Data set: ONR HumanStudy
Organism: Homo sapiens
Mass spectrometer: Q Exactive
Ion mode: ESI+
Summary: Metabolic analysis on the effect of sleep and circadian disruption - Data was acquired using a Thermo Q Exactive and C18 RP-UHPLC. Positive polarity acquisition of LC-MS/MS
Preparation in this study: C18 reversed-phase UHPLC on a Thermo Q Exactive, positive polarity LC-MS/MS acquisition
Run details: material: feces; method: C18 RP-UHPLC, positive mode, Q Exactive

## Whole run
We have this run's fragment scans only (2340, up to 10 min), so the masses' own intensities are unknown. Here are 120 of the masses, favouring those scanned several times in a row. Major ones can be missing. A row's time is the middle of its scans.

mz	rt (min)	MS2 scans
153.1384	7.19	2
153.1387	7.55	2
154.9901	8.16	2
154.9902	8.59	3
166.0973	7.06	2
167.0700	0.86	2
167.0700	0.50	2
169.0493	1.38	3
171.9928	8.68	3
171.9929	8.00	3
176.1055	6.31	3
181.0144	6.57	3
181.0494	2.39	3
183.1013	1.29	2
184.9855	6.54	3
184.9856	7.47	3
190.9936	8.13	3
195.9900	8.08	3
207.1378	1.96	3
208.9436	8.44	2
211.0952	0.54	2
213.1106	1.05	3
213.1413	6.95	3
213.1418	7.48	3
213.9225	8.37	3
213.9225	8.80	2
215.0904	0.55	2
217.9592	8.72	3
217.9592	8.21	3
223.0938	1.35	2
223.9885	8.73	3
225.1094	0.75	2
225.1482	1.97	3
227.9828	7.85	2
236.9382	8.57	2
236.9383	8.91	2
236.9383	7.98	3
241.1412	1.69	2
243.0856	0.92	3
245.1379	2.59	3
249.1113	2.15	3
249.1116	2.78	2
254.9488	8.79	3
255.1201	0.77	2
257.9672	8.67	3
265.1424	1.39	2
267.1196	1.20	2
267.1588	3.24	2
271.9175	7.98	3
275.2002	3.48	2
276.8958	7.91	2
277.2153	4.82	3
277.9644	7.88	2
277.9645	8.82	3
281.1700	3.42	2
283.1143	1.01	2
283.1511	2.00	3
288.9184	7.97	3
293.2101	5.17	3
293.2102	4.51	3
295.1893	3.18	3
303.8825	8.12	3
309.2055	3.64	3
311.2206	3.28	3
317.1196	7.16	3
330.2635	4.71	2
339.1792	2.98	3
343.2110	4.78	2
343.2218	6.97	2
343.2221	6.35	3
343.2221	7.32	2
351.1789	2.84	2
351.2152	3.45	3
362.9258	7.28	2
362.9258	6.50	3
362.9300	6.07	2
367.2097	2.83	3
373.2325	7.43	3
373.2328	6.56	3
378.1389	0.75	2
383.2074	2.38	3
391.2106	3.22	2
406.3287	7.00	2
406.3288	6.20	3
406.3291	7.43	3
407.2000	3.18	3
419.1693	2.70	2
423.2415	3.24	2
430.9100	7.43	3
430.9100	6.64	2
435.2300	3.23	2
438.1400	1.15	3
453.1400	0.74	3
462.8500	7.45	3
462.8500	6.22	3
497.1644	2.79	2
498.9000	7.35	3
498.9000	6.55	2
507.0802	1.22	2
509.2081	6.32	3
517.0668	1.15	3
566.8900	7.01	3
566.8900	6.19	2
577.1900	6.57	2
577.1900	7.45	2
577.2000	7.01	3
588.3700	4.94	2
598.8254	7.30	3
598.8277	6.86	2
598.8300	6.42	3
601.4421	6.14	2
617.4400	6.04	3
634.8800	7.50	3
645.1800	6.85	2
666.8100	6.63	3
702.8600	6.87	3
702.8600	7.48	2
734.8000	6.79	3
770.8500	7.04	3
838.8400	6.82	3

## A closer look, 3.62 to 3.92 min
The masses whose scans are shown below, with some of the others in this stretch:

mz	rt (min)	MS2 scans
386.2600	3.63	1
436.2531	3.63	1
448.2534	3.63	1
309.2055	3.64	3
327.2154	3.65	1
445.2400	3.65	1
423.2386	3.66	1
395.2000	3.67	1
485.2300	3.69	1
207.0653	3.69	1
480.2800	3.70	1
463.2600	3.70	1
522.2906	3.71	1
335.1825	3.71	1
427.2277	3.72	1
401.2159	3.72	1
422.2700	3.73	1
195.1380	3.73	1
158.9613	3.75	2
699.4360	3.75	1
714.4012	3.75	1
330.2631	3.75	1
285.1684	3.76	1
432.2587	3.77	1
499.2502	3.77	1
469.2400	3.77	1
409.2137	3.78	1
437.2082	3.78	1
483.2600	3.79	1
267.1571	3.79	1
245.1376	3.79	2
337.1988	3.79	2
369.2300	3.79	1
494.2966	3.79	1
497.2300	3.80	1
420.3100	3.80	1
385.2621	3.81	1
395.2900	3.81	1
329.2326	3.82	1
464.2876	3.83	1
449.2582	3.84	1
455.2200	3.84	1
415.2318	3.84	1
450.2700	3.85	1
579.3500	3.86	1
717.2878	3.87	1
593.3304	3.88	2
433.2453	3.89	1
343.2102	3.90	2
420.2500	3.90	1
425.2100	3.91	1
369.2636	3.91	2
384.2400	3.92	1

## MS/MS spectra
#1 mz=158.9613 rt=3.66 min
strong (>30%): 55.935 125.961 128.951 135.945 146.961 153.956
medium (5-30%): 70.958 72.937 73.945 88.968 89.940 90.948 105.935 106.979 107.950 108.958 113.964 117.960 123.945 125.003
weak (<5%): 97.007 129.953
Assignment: Likely salt cluster ion.

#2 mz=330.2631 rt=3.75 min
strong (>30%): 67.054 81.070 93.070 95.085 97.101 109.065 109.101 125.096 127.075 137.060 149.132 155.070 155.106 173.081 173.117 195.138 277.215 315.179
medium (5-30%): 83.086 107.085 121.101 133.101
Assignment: C18H36NO4+; most likely C18H32O4 as [M+NH4]+. No structure assigned.
Peak formulas, by exact mass:
  67.054 C5H7+
  81.070 C6H9+
  83.086 C6H11+
  93.070 C7H9+
  95.085 C7H11+
  97.101 C7H13+
  107.085 C8H11+
  109.065 C7H9O+
  109.101 C8H13+
  127.075 C7H11O2+
  133.101 C10H13+
  137.060 C8H9O2+
  149.132 C11H17+
  155.070 C8H11O3+
  155.106 C9H15O2+ (C9H21NO2 lost)
  173.081 C8H13O4+ (C10H23N lost)
  173.117 C9H17O3+ (C9H19NO lost)
  277.215 C18H29O2+ (2 H2O + NH3 lost)

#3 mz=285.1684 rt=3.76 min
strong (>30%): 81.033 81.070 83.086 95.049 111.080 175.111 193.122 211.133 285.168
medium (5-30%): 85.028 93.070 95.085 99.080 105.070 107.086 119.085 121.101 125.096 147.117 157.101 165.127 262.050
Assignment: C15H25O5+; most likely C15H24O5 as [M+H]+. No structure assigned.
Structure candidates for C15H24O5 [M+H]+, most likely first:
  O=C(CCCCCCCc1ccco1)OCC(O)CO (in silico), p=0.11
  CCC=CCC1C(=O)CCC1CC(=O)OCC(O)CO, p=0.10
  none of these, p=0.79
Peak formulas, by exact mass:
  81.033 C5H5O+
  81.070 C6H9+
  83.086 C6H11+
  85.028 C4H5O2+
  93.070 C7H9+ (C8H16O5 lost)
  95.049 C6H7O+ (C9H18O4 lost)
  95.085 C7H11+ (C8H14O5 lost)
  99.080 C6H11O+ (C9H14O4 lost)
  105.070 C8H9+ (C7H16O5 lost)
  107.086 C8H11+ (C7H14O5 lost)
  111.080 C7H11O+ (C8H14O4 lost)
  119.085 C9H11+ (C6H14O5 lost)
  147.117 C11H15+ (C4H10O5 lost)
  157.101 C12H13+
  165.127 C11H17O+ (C4H8O4 lost)
  175.111 C12H15O+
  193.122 C12H17O2+ (C3H8O3 lost)
  211.133 C12H19O3+ (C3H6O2 lost)
  285.168 C15H25O5+ precursor

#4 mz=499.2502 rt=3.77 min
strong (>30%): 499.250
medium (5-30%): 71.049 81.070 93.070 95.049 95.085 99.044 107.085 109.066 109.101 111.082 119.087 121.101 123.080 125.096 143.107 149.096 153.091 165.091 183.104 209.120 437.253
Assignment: Ion formula probably C23H40NaO10+.
Peak formulas, by exact mass:
  71.049 C4H7O+
  81.070 C6H9+
  93.070 C7H9+
  95.049 C6H7O+
  95.085 C7H11+
  99.044 C5H7O2+
  107.085 C8H11+
  109.066 C7H9O+
  109.101 C8H13+
  111.082 C7H11O+
  119.087 C9H11+
  143.107 C8H15O2+
  153.091 C9H13O2+
  165.091 C10H13O2+
  437.253 C22H38NaO7+ (CH2O3 lost)
  499.250 C23H40NaO10+ precursor

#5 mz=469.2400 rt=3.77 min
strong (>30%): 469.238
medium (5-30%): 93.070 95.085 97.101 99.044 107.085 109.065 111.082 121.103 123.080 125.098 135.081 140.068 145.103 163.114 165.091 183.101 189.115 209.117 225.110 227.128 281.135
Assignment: By mass alone: 111.082 C7H11O+, 107.085 C8H11+, 97.101 C7H13+, 95.085 C7H11+, 93.070 C7H9+.

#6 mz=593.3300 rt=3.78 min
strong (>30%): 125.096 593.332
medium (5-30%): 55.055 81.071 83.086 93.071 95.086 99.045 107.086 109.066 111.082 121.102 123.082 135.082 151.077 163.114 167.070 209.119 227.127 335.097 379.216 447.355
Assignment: Ion formula probably C33H45N4O6+. Class: Tetrapyrroles and derivatives. A better scan would help confirm this.
Structure candidates for C33H44N4O6 [M+H]+, most likely first:
  CCC1=C(C)C(Cc2[nH]c(C=C3N=C(CC4NC(=O)C(C)C4CC)C(C)=C3CCC(=O)O)c(CCC(=O)O)c2C)NC1=O (in silico), p=0.11
  none of these, p=0.89
Peak formulas, by exact mass:
  55.055 C4H7+
  81.071 C6H9+
  83.086 C6H11+
  93.071 C7H9+
  95.086 C7H11+
  99.045 C5H7O2+
  107.086 C8H11+
  109.066 C7H9O+
  111.082 C7H11O+
  151.077 C9H11O2+
  167.070 C9H11O3+
  335.097 C14H15N4O6+
  379.216 C22H27N4O2+
  593.332 C33H45N4O6+ precursor

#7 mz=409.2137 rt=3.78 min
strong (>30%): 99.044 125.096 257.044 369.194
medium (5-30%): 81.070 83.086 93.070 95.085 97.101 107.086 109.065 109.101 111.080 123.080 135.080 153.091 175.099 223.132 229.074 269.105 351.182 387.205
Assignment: By mass alone: 109.101 C8H13+, 107.086 C8H11+, 97.101 C7H13+, 95.085 C7H11+, 93.070 C7H9+, 83.086 C6H11+, 81.070 C6H9+.

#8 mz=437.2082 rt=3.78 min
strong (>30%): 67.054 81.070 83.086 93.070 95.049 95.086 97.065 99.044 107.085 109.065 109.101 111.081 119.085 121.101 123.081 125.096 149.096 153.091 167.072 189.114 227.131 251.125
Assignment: By mass alone: 119.085 C9H11+, 109.101 C8H13+, 107.085 C8H11+, 95.086 C7H11+, 93.070 C7H9+, 83.086 C6H11+, 81.070 C6H9+, 67.054 C5H7+. Formula candidates: C25H29N2O5+, score 0.11.

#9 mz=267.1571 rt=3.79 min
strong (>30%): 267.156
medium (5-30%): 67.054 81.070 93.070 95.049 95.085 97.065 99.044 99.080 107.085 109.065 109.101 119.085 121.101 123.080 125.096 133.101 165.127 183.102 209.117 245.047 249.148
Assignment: Elutes with scan 3, and together they fit one molecule, C15H24O5, as [M+H]+ there and [M+H-H2O]+ here. Going by this scan only: Neutral losses: H2O to 249.148. By mass alone: 133.101 C10H13+, 119.085 C9H11+, 109.101 C8H13+, 107.085 C8H11+, 95.085 C7H11+, 93.070 C7H9+, 81.070 C6H9+, 67.054 C5H7+.

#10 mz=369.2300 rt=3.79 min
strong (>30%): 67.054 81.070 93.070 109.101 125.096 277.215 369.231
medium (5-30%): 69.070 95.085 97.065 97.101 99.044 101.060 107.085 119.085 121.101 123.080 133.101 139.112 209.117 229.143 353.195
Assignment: Ion formula probably C20H33O6+. Another ion of the same compound would help confirm this.
Peak formulas, by exact mass:
  67.054 C5H7+
  69.070 C5H9+
  81.070 C6H9+
  93.070 C7H9+
  95.085 C7H11+
  97.065 C6H9O+
  97.101 C7H13+
  99.044 C5H7O2+
  101.060 C5H9O2+
  107.085 C8H11+
  109.101 C8H13+
  119.085 C9H11+
  133.101 C10H13+
  139.112 C9H15O+
  209.117 C12H17O3+ (C8H16O3 lost)
  229.143 C12H21O4+ (C8H12O2 lost)
  277.215 C18H29O2+ (C2H4O4 lost)
  353.195 C19H29O6+ (CH4 lost)
  369.231 C20H33O6+ precursor

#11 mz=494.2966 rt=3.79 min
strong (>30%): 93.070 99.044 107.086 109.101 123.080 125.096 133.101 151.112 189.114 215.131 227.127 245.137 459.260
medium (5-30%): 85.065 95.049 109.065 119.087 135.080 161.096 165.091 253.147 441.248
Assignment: Ion formula probably C23H44NO10+. Another ion of the same compound would help confirm this.
Peak formulas, by exact mass:
  85.065 C5H9O+
  93.070 C7H9+
  95.049 C6H7O+
  99.044 C5H7O2+
  107.086 C8H11+
  109.065 C7H9O+
  109.101 C8H13+
  119.087 C9H11+
  133.101 C10H13+
  151.112 C10H15O+
  161.096 C11H13O+
  165.091 C10H13O2+
  227.127 C12H19O4+
  245.137 C12H21O5+
  441.248 C23H37O8+ (2 H2O + NH3 lost)
  459.260 C23H39O9+ (H2O + NH3 lost)

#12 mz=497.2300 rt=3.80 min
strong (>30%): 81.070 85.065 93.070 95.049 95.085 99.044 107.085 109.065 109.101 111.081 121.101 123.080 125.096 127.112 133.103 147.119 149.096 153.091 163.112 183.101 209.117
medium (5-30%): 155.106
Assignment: Ion formula probably C23H38NaO10+. Another ion of the same compound would help confirm this.
Peak formulas, by exact mass:
  81.070 C6H9+
  85.065 C5H9O+
  93.070 C7H9+
  95.049 C6H7O+
  95.085 C7H11+
  99.044 C5H7O2+
  107.085 C8H11+
  109.065 C7H9O+
  109.101 C8H13+
  111.081 C7H11O+
  127.112 C8H15O+
  153.091 C9H13O2+
  155.106 C9H15O2+
  163.112 C11H15O+
  183.101 C10H15O3+
  209.117 C12H17O3+

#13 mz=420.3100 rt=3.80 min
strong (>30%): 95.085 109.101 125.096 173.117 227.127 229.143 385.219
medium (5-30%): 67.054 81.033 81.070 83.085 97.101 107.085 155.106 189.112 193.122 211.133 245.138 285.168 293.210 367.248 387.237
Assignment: By mass alone: 109.101 C8H13+, 107.085 C8H11+, 97.101 C7H13+, 95.085 C7H11+, 83.085 C6H11+, 81.070 C6H9+, 67.054 C5H7+. Formula candidates: C25H42NO4+, score 0.34.

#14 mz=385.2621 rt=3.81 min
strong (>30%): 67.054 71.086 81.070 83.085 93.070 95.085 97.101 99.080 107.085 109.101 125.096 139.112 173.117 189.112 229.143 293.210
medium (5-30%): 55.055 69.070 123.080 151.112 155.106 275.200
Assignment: Ion formula probably C21H37O6+.
Peak formulas, by exact mass:
  55.055 C4H7+
  67.054 C5H7+
  69.070 C5H9+
  71.086 C5H11+
  81.070 C6H9+
  83.085 C6H11+
  93.070 C7H9+
  95.085 C7H11+
  97.101 C7H13+
  99.080 C6H11O+
  107.085 C8H11+
  109.101 C8H13+
  139.112 C9H15O+
  151.112 C10H15O+
  155.106 C9H15O2+
  173.117 C9H17O3+
  189.112 C9H17O4+ (C12H20O2 lost)
  229.143 C12H21O4+ (C9H16O2 lost)
  275.200 C18H27O2+
  293.210 C18H29O3+ (C3H8O3 lost)

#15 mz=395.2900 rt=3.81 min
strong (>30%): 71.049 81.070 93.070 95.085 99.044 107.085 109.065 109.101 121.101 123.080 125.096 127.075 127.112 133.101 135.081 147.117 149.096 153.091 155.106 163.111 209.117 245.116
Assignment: By mass alone: 147.117 C11H15+, 133.101 C10H13+, 109.101 C8H13+, 107.085 C8H11+, 95.085 C7H11+, 93.070 C7H9+, 81.070 C6H9+. Formula candidates: C22H39N2O4+, score 0.32.

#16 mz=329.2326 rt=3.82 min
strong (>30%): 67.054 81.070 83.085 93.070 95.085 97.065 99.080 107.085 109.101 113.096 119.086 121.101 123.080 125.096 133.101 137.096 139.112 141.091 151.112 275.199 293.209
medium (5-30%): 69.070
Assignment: A weak lead: FA 18:1;O4, C18H34O6, [M+H-H2O]+.
Peak formulas, by exact mass:
  67.054 C5H7+
  69.070 C5H9+
  81.070 C6H9+
  83.085 C6H11+
  93.070 C7H9+
  95.085 C7H11+
  97.065 C6H9O+
  99.080 C6H11O+
  107.085 C8H11+
  109.101 C8H13+
  113.096 C7H13O+
  119.086 C9H11+
  133.101 C10H13+
  137.096 C9H13O+ (C9H20O4 lost)
  139.112 C9H15O+ (C9H18O4 lost)
  141.091 C8H13O2+ (C10H20O3 lost)
  151.112 C10H15O+ (C8H18O4 lost)
  275.199 C18H27O2+ (3 H2O lost)
  293.209 C18H29O3+ (2 H2O lost)

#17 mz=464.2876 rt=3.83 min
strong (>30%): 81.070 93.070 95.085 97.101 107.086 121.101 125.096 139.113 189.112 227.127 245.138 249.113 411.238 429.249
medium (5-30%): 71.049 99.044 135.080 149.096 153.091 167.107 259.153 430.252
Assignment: Neutral losses: H2O + NH3 to 429.249. By mass alone: 107.086 C8H11+, 97.101 C7H13+, 95.085 C7H11+, 93.070 C7H9+, 81.070 C6H9+. Formula candidates: C22H42NO9+, score 0.12.

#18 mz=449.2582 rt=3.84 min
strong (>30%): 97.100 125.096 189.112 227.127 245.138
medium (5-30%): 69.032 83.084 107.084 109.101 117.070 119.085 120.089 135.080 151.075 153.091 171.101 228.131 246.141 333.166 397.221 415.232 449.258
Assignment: By mass alone: 119.085 C9H11+, 117.070 C9H9+, 109.101 C8H13+, 97.100 C7H13+, 83.084 C6H11+.

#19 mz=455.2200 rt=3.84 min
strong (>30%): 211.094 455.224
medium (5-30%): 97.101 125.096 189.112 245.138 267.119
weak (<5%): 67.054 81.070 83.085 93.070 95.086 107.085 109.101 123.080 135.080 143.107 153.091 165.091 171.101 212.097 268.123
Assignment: Ion formula probably C21H36NaO9+.
Peak formulas, by exact mass:
  67.054 C5H7+
  81.070 C6H9+
  83.085 C6H11+
  93.070 C7H9+
  95.086 C7H11+
  97.101 C7H13+
  107.085 C8H11+
  109.101 C8H13+
  143.107 C8H15O2+
  153.091 C9H13O2+
  165.091 C10H13O2+
  171.101 C9H15O3+
  189.112 C9H17O4+
  211.094 C9H16NaO4+
  267.119 C12H20NaO5+ (C9H16O4 lost)
  455.224 C21H36NaO9+ precursor

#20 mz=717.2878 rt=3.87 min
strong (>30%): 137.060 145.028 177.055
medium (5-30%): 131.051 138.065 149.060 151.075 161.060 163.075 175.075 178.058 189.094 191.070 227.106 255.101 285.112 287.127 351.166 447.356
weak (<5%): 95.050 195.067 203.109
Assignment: C40H45O12+; most likely C40H44O12 as [M+H]+. No structure assigned.
Peak formulas, by exact mass:
  95.050 C6H7O+
  137.060 C8H9O2+
  145.028 C9H5O2+
  149.060 C9H9O2+
  151.075 C9H11O2+
  161.060 C10H9O2+
  163.075 C10H11O2+
  175.075 C11H11O2+
  177.055 C10H9O3+
  191.070 C11H11O3+
  227.106 C15H15O2+
  255.101 C16H15O3+
  285.112 C17H17O4+
  287.127 C17H19O4+
  351.166 C15H27O9+

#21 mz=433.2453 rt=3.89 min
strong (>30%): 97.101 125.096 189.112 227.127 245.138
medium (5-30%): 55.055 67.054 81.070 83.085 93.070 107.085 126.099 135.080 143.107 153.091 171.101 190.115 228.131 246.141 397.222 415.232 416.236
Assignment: Likely magnesium adduct ion: MgC18H39N3O5S+.

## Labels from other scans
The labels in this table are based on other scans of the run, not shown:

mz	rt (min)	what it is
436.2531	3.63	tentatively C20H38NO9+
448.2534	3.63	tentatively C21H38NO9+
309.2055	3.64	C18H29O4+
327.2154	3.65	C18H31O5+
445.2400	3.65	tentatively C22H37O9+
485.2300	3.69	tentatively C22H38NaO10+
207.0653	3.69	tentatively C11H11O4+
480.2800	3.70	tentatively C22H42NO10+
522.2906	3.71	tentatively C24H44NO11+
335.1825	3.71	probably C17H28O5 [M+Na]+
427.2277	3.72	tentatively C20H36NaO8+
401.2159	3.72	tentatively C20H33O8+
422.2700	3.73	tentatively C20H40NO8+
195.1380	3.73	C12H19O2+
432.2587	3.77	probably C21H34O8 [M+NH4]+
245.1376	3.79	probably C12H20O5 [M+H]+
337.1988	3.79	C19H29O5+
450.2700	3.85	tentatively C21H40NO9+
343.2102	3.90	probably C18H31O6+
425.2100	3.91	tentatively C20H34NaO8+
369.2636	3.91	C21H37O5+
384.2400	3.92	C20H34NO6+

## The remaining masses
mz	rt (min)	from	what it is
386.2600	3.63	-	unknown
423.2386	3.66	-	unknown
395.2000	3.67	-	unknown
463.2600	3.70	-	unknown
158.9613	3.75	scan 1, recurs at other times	probably a salt cluster ion (perhaps background, or a peak's tail)
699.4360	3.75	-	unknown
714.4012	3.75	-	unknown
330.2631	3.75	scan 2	probably C18H32O4 [M+NH4]+
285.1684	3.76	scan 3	probably C15H24O5 [M+H]+
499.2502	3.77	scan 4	tentatively C23H40NaO10+
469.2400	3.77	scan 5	unknown
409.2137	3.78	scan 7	unknown
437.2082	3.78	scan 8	unknown
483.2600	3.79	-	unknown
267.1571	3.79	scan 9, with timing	probably [M+H-H2O]+ of the molecule that gives 285.1684 (C15H24O5)
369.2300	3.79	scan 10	tentatively C20H33O6+
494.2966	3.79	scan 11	tentatively C23H44NO10+
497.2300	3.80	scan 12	tentatively C23H38NaO10+
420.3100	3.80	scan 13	unknown
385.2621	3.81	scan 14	tentatively C21H37O6+
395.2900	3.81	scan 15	unknown
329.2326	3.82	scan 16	tentatively FA 18:1;O4, C18H34O6 [M+H-H2O]+
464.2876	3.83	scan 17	unknown
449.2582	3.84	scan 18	unknown
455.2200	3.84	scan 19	tentatively C21H36NaO9+
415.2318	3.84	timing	probably [M+H]+ of the molecule that gives 432.2587 (C21H34O8)
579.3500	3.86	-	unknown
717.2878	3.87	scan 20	probably C40H44O12 [M+H]+
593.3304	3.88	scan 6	tentatively C33H45N4O6+
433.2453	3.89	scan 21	probably a magnesium adduct ion
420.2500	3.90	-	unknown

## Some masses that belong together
- At 3.76 min, 2 masses probably come from one molecule, C15H24O5: 285.1684 [M+H]+ and 267.1571 [M+H-H2O]+.
- At 3.77 min, 2 masses probably come from one molecule, C21H34O8: 432.2587 [M+NH4]+ and 415.2318 [M+H]+.